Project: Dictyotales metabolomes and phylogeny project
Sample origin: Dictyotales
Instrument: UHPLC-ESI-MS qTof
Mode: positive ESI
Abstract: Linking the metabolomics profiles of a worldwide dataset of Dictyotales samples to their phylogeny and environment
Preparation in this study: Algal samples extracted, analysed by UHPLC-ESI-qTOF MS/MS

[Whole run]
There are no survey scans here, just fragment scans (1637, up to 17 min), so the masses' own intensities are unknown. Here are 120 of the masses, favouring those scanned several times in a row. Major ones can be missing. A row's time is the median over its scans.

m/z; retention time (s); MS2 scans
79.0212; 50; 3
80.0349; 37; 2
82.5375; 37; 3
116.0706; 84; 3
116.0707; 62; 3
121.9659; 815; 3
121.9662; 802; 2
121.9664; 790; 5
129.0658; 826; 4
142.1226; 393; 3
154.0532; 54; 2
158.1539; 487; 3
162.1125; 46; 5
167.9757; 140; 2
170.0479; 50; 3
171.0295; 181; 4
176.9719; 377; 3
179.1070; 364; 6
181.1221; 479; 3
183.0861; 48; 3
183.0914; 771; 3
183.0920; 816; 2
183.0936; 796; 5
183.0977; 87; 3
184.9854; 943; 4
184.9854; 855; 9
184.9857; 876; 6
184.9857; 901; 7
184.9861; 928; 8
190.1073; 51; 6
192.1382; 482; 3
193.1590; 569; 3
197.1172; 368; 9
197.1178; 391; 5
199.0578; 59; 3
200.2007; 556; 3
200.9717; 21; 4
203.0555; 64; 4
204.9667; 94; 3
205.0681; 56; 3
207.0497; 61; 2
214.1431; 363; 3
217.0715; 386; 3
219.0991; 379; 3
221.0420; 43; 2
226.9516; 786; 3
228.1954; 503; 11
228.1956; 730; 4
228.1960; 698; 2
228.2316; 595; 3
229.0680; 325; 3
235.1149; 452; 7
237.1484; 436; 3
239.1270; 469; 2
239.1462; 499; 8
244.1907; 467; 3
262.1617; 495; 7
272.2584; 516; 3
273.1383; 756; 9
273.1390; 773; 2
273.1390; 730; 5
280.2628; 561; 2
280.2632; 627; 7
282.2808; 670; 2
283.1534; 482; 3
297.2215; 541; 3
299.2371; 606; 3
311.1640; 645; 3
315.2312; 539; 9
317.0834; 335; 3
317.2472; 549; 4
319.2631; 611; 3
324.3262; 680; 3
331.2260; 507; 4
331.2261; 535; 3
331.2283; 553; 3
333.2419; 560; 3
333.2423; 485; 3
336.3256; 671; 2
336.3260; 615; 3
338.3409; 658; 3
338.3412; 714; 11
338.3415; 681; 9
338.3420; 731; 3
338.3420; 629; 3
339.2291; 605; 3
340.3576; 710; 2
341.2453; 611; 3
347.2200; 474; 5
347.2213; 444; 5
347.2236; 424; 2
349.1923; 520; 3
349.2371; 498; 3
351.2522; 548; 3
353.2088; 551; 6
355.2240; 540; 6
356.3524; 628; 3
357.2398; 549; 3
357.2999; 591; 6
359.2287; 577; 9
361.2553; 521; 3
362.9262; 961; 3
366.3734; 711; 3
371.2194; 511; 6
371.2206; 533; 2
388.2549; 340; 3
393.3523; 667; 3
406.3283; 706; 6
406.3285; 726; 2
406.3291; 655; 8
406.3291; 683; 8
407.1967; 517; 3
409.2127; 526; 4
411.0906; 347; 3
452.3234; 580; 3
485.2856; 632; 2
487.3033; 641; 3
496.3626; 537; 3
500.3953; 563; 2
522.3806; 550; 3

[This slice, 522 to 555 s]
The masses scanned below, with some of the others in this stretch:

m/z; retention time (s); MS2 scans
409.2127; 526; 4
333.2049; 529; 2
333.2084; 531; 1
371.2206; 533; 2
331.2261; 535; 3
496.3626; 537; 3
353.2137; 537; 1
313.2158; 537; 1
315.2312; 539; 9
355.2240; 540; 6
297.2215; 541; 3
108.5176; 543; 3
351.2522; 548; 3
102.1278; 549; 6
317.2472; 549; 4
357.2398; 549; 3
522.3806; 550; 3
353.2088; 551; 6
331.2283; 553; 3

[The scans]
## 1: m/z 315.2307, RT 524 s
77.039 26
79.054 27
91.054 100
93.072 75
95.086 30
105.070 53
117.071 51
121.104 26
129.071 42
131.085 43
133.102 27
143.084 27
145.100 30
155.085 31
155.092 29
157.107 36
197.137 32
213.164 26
Ion formula C21H31O2+; adduct and structure open. (p = 0.98).
Fragment ions: 77.039 C6H5+; 79.054 C6H7+; 91.054 C7H7+; 95.086 C7H11+; 105.070 C8H9+; 117.071 C9H9+; 129.071 C10H9+; 131.085 C10H11+; 133.102 C10H13+; 145.100 C11H13+; 155.085 C12H11+; 213.164 C16H21+

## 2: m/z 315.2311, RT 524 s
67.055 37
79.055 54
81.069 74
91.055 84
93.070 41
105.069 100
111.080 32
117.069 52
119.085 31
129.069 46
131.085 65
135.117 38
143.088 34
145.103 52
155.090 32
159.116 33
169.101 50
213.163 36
Ion formula C21H31O2+; adduct and structure open. (p = 0.92).
Fragment ions: 67.055 C5H7+; 79.055 C6H7+; 81.069 C6H9+; 93.070 C7H9+; 105.069 C8H9+; 111.080 C7H11O+; 117.069 C9H9+; 119.085 C9H11+; 131.085 C10H11+; 135.117 C10H15+; 159.116 C12H15+; 169.101 C13H13+; 213.163 C16H21+

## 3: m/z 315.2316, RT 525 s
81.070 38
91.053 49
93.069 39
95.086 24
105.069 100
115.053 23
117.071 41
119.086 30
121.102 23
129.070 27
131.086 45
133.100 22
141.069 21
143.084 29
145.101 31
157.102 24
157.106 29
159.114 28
Ion formula C21H31O2+; adduct and structure open. (p = 1.00).
Fragment ions: 81.070 C6H9+; 95.086 C7H11+; 105.069 C8H9+; 119.086 C9H11+; 121.102 C9H13+; 129.070 C10H9+; 131.086 C10H11+; 141.069 C11H9+; 145.101 C11H13+; 157.102 C12H13+

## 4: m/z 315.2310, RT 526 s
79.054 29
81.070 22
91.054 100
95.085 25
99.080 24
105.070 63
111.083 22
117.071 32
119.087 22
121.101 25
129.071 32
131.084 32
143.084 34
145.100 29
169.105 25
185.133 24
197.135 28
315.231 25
Ion formula C21H31O2+; adduct and structure open. (p = 0.99).
Fragment ions: 79.054 C6H7+; 81.070 C6H9+; 91.054 C7H7+; 95.085 C7H11+; 99.080 C6H11O+; 105.070 C8H9+; 117.071 C9H9+; 121.101 C9H13+; 145.100 C11H13+; 185.133 C14H17+; 315.231 precursor

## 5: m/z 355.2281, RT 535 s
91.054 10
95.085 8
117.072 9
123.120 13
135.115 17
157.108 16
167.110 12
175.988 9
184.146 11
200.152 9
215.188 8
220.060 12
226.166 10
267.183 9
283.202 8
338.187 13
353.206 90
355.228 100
Best ion formula, uncertain: C23H31O3+. This scan alone may not settle the call.

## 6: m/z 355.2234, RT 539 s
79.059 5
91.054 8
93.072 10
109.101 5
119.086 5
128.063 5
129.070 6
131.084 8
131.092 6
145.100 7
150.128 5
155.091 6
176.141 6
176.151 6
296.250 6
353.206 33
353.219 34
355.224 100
Best ion formula, uncertain: C21H32NaO3+.

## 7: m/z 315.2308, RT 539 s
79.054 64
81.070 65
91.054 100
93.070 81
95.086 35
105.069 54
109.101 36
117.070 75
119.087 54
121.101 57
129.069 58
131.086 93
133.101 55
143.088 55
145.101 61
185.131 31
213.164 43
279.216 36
Ion formula C21H31O2+; adduct and structure open. (p = 1.00).
Fragment ions: 79.054 C6H7+; 81.070 C6H9+; 91.054 C7H7+; 93.070 C7H9+; 95.086 C7H11+; 105.069 C8H9+; 109.101 C8H13+; 117.070 C9H9+; 121.101 C9H13+; 129.069 C10H9+; 131.086 C10H11+; 133.101 C10H13+; 145.101 C11H13+; 213.164 C16H21+

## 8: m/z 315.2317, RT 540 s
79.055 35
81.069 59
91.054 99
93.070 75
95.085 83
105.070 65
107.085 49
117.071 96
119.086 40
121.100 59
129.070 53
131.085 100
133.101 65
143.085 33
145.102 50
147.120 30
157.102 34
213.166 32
Ion formula C21H31O2+; adduct and structure open. (p = 0.99).
Fragment ions: 79.055 C6H7+; 81.069 C6H9+; 91.054 C7H7+; 93.070 C7H9+; 95.085 C7H11+; 105.070 C8H9+; 107.085 C8H11+; 117.071 C9H9+; 119.086 C9H11+; 121.100 C9H13+; 129.070 C10H9+; 131.085 C10H11+; 133.101 C10H13+; 143.085 C11H11+; 157.102 C12H13+

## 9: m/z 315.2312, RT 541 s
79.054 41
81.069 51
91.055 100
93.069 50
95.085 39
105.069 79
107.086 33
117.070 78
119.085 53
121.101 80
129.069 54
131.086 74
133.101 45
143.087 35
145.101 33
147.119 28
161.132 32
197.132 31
Ion formula C21H31O2+; adduct and structure open. (p = 1.00).
Fragment ions: 79.054 C6H7+; 81.069 C6H9+; 91.055 C7H7+; 93.069 C7H9+; 95.085 C7H11+; 105.069 C8H9+; 107.086 C8H11+; 117.070 C9H9+; 119.085 C9H11+; 121.101 C9H13+; 129.069 C10H9+; 131.086 C10H11+; 133.101 C10H13+; 145.101 C11H13+; 161.132 C12H17+; 197.132 C15H17+

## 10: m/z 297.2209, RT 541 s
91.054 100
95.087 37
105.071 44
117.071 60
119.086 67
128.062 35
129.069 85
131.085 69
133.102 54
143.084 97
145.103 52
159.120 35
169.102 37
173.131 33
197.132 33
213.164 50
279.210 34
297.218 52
Losses from the precursor: H2O to 279.210. Fragments with one fitting formula: 169.102 C13H13+, 131.085 C10H11+, 129.069 C10H9+, 119.086 C9H11+, 117.071 C9H9+, 105.071 C8H9+, 91.054 C7H7+. No formula scored well. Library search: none.

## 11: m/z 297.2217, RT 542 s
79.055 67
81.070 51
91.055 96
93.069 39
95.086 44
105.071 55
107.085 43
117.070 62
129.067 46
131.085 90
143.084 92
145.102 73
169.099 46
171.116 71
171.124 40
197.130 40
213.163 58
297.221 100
Best ion formula, uncertain: C21H29O+.

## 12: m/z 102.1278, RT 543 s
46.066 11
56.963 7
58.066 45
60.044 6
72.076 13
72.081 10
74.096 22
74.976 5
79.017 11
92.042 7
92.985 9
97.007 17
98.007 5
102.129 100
Ion C6H16N+, likely [M+H]+ of C6H15N; structure open. (p = 0.97). Class: Organonitrogen compounds.
Chance of each structure for C6H15N [M+H]+: Triethylamine, CCN(CC)CC: 0.38; hexylamine, CCCCCCN: 0.34; something else: 0.28
Fragment ions: 46.066 C2H8N+ (C4H8 lost); 58.066 C3H8N+ (C3H8 lost); 72.081 C4H10N+ (C2H6 lost); 74.096 C4H12N+ (C2H4 lost); 102.129 precursor

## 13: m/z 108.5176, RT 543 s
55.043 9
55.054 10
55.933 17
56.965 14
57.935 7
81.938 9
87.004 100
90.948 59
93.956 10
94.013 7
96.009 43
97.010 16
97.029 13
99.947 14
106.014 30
No formula scored well. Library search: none.

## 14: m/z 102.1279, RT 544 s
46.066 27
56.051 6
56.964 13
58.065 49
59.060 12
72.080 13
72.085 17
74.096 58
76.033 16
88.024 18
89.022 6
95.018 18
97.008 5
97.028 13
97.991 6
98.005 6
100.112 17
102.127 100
Tentatively Triethylamine, CCN(CC)CC (C6H15N, [M+H]+).

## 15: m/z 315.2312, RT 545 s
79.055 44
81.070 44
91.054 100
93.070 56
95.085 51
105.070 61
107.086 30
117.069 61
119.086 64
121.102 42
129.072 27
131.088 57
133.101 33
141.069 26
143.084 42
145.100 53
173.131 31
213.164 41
Ion formula C21H31O2+; adduct and structure open. (p = 1.00).
Fragment ions: 79.055 C6H7+; 81.070 C6H9+; 91.054 C7H7+; 93.070 C7H9+; 95.085 C7H11+; 105.070 C8H9+; 107.086 C8H11+; 117.069 C9H9+; 119.086 C9H11+; 133.101 C10H13+; 141.069 C11H9+; 145.100 C11H13+; 213.164 C16H21+

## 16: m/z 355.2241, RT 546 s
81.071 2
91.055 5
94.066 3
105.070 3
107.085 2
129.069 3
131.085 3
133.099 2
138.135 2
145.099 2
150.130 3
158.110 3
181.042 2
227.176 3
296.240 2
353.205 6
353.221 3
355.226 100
Best ion formula, uncertain: C21H32NaO3+.

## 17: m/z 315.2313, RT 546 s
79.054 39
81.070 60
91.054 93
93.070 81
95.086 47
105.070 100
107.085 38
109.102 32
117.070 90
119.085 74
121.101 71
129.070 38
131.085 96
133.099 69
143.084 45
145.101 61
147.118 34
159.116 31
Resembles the [M+H]+ spectrum of 2-Androstenone (CC12CCC3C(CCC4CC=CCC43C)C1CCC2=O, m/z 273.2213); the precursor differs by +C2H2O. So [M+H]+ of C21H30O2. The scaffold is a hypothesis.
Fragment ions: 79.054 C6H7+; 81.070 C6H9+; 91.054 C7H7+; 93.070 C7H9+; 95.086 C7H11+; 105.070 C8H9+; 107.085 C8H11+; 109.102 C8H13+; 117.070 C9H9+; 119.085 C9H11+; 121.101 C9H13+; 129.070 C10H9+; 131.085 C10H11+; 145.101 C11H13+; 159.116 C12H15+

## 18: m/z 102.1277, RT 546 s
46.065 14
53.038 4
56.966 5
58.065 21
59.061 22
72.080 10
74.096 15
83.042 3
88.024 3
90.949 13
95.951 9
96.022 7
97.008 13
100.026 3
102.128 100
Ion formula C6H16N+; adduct and structure open. This scan alone may not settle the call.

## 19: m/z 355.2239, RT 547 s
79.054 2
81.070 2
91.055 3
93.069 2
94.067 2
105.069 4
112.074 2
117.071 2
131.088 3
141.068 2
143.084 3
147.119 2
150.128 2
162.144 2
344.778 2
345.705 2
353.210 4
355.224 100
Ion C21H32NaO3+, likely [M+Na]+ of C21H32O3; structure open.

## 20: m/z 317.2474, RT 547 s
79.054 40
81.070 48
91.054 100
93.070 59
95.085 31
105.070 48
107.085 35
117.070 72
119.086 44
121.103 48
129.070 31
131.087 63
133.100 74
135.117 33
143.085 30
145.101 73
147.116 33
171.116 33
Ion formula C21H33O2+; adduct and structure open. (p = 1.00).
Fragment ions: 79.054 C6H7+; 81.070 C6H9+; 91.054 C7H7+; 93.070 C7H9+; 95.085 C7H11+; 105.070 C8H9+; 107.085 C8H11+; 117.070 C9H9+; 119.086 C9H11+; 129.070 C10H9+; 133.100 C10H13+; 135.117 C10H15+; 143.085 C11H11+; 145.101 C11H13+; 147.116 C11H15+; 171.116 C13H15+

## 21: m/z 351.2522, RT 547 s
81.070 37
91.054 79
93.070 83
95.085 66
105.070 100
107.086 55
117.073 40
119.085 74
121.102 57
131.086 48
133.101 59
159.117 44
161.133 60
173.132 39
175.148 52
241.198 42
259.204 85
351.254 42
Ion formula C21H35O4+; adduct and structure open. (p = 1.00).
Fragment ions: 81.070 C6H9+; 91.054 C7H7+; 93.070 C7H9+; 95.085 C7H11+; 105.070 C8H9+; 107.086 C8H11+; 119.085 C9H11+; 121.102 C9H13+; 131.086 C10H11+; 133.101 C10H13+; 159.117 C12H15+; 161.133 C12H17+; 173.132 C13H17+; 175.148 C13H19+; 259.204 C18H27O+ (C3H8O3 lost); 351.254 precursor

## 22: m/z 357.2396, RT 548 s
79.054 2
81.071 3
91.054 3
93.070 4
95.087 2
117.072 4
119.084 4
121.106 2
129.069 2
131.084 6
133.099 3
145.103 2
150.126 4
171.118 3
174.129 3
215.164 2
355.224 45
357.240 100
Best ion formula, uncertain: C21H34NaO3+.

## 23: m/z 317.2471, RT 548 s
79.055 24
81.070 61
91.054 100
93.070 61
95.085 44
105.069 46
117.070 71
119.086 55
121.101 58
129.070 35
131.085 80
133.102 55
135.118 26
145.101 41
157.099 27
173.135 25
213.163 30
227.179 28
Ion formula C21H33O2+; adduct and structure open. May be an in-source fragment. (p = 1.00).
Fragment ions: 79.055 C6H7+; 81.070 C6H9+; 91.054 C7H7+; 93.070 C7H9+; 95.085 C7H11+; 105.069 C8H9+; 117.070 C9H9+; 119.086 C9H11+; 121.101 C9H13+; 129.070 C10H9+; 131.085 C10H11+; 133.102 C10H13+; 145.101 C11H13+; 213.163 C16H21+; 227.179 C17H23+ (C4H10O2 lost)

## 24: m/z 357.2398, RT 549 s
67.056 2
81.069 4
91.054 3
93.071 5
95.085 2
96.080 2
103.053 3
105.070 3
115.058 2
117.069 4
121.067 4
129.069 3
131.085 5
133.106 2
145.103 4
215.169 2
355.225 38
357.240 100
Best ion formula, uncertain: C21H34NaO3+. This scan alone may not settle the call.

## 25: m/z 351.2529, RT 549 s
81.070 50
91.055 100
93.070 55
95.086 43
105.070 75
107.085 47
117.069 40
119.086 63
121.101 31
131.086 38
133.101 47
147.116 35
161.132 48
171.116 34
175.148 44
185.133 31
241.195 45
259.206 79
Tentatively the lipid MG 18:4 (C21H34O4, [M+H]+). (p = 0.68).
Fragment ions: 81.070 C6H9+; 91.055 C7H7+; 93.070 C7H9+; 95.086 C7H11+; 105.070 C8H9+; 107.085 C8H11+; 117.069 C9H9+; 119.086 C9H11+; 121.101 C9H13+; 131.086 C10H11+; 133.101 C10H13+; 147.116 C11H15+; 161.132 C12H17+; 171.116 C13H15+; 175.148 C13H19+; 185.133 C14H17+; 241.195 C18H25+; 259.206 C18H27O+ (C3H8O3 lost)

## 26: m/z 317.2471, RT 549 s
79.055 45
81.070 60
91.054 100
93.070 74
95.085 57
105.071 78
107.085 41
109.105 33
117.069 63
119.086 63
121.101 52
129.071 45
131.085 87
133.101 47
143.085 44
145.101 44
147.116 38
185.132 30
Ion formula C21H33O2+; adduct and structure open. (p = 1.00).
Fragment ions: 79.055 C6H7+; 81.070 C6H9+; 91.054 C7H7+; 93.070 C7H9+; 95.085 C7H11+; 107.085 C8H11+; 117.069 C9H9+; 119.086 C9H11+; 121.101 C9H13+; 129.071 C10H9+; 131.085 C10H11+; 133.101 C10H13+; 143.085 C11H11+; 145.101 C11H13+; 147.116 C11H15+; 185.132 C14H17+

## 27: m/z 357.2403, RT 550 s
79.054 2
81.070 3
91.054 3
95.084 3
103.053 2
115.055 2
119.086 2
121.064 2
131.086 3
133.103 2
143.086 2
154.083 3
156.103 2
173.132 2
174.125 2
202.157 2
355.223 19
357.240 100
Best ion formula, uncertain: C21H34NaO3+. This scan alone may not settle the call.

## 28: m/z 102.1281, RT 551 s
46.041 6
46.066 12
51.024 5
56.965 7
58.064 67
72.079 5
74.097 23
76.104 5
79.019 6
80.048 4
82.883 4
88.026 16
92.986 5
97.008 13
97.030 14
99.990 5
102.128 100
Tentatively Triethylamine, CCN(CC)CC (C6H15N, [M+H]+). (p = 0.63). Class: Organonitrogen compounds.
Chance of each structure for C6H15N [M+H]+: Triethylamine, CCN(CC)CC: 0.63; something else: 0.37
Fragment ions: 58.064 C3H8N+ (C3H8 lost); 74.097 C4H12N+ (C2H4 lost); 102.128 precursor

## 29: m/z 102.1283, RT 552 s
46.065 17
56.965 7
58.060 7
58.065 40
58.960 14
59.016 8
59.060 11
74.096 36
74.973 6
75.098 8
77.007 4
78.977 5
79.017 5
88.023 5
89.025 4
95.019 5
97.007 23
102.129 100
Losses from the precursor: C2H4 to 74.096. Fragments with one fitting formula: 74.096 C4H12N+, 58.065 C3H8N+, 46.065 C2H8N+. No formula scored well. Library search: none.

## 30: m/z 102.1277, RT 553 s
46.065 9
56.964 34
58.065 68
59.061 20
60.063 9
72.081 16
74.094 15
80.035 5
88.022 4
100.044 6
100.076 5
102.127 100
Ion C6H16N+, likely [M+H]+ of C6H15N; structure open. (p = 0.91). Class: Organonitrogen compounds. This scan alone may not settle the call.
Chance of each structure for C6H15N [M+H]+: Triethylamine, CCN(CC)CC: 0.46; something else: 0.54
Fragment ions: 46.065 C2H8N+ (C4H8 lost); 58.065 C3H8N+ (C3H8 lost); 72.081 C4H10N+ (C2H6 lost); 102.127 precursor

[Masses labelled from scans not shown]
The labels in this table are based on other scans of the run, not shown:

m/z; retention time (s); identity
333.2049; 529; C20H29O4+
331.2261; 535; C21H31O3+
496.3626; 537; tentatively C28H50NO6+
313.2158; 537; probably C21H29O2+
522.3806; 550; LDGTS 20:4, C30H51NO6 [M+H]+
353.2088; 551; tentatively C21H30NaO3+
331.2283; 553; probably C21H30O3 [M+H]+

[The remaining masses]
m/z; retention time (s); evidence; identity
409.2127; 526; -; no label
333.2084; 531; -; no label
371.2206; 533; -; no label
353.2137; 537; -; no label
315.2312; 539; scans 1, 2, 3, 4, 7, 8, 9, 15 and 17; probably C21H30O2 [M+H]+
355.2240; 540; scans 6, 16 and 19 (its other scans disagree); probably C21H32O3 [M+Na]+
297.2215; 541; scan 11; tentatively C21H29O+
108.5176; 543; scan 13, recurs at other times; no label (perhaps background, or a peak's tail)
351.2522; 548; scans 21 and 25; tentatively MG 18:4, C21H34O4 [M+H]+
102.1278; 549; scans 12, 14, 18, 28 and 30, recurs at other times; tentatively Triethylamine, C6H15N [M+H]+, usually a lab contaminant (perhaps background, or a peak's tail)
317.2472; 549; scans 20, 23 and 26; C21H33O2+
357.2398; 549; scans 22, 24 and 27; tentatively C21H34NaO3+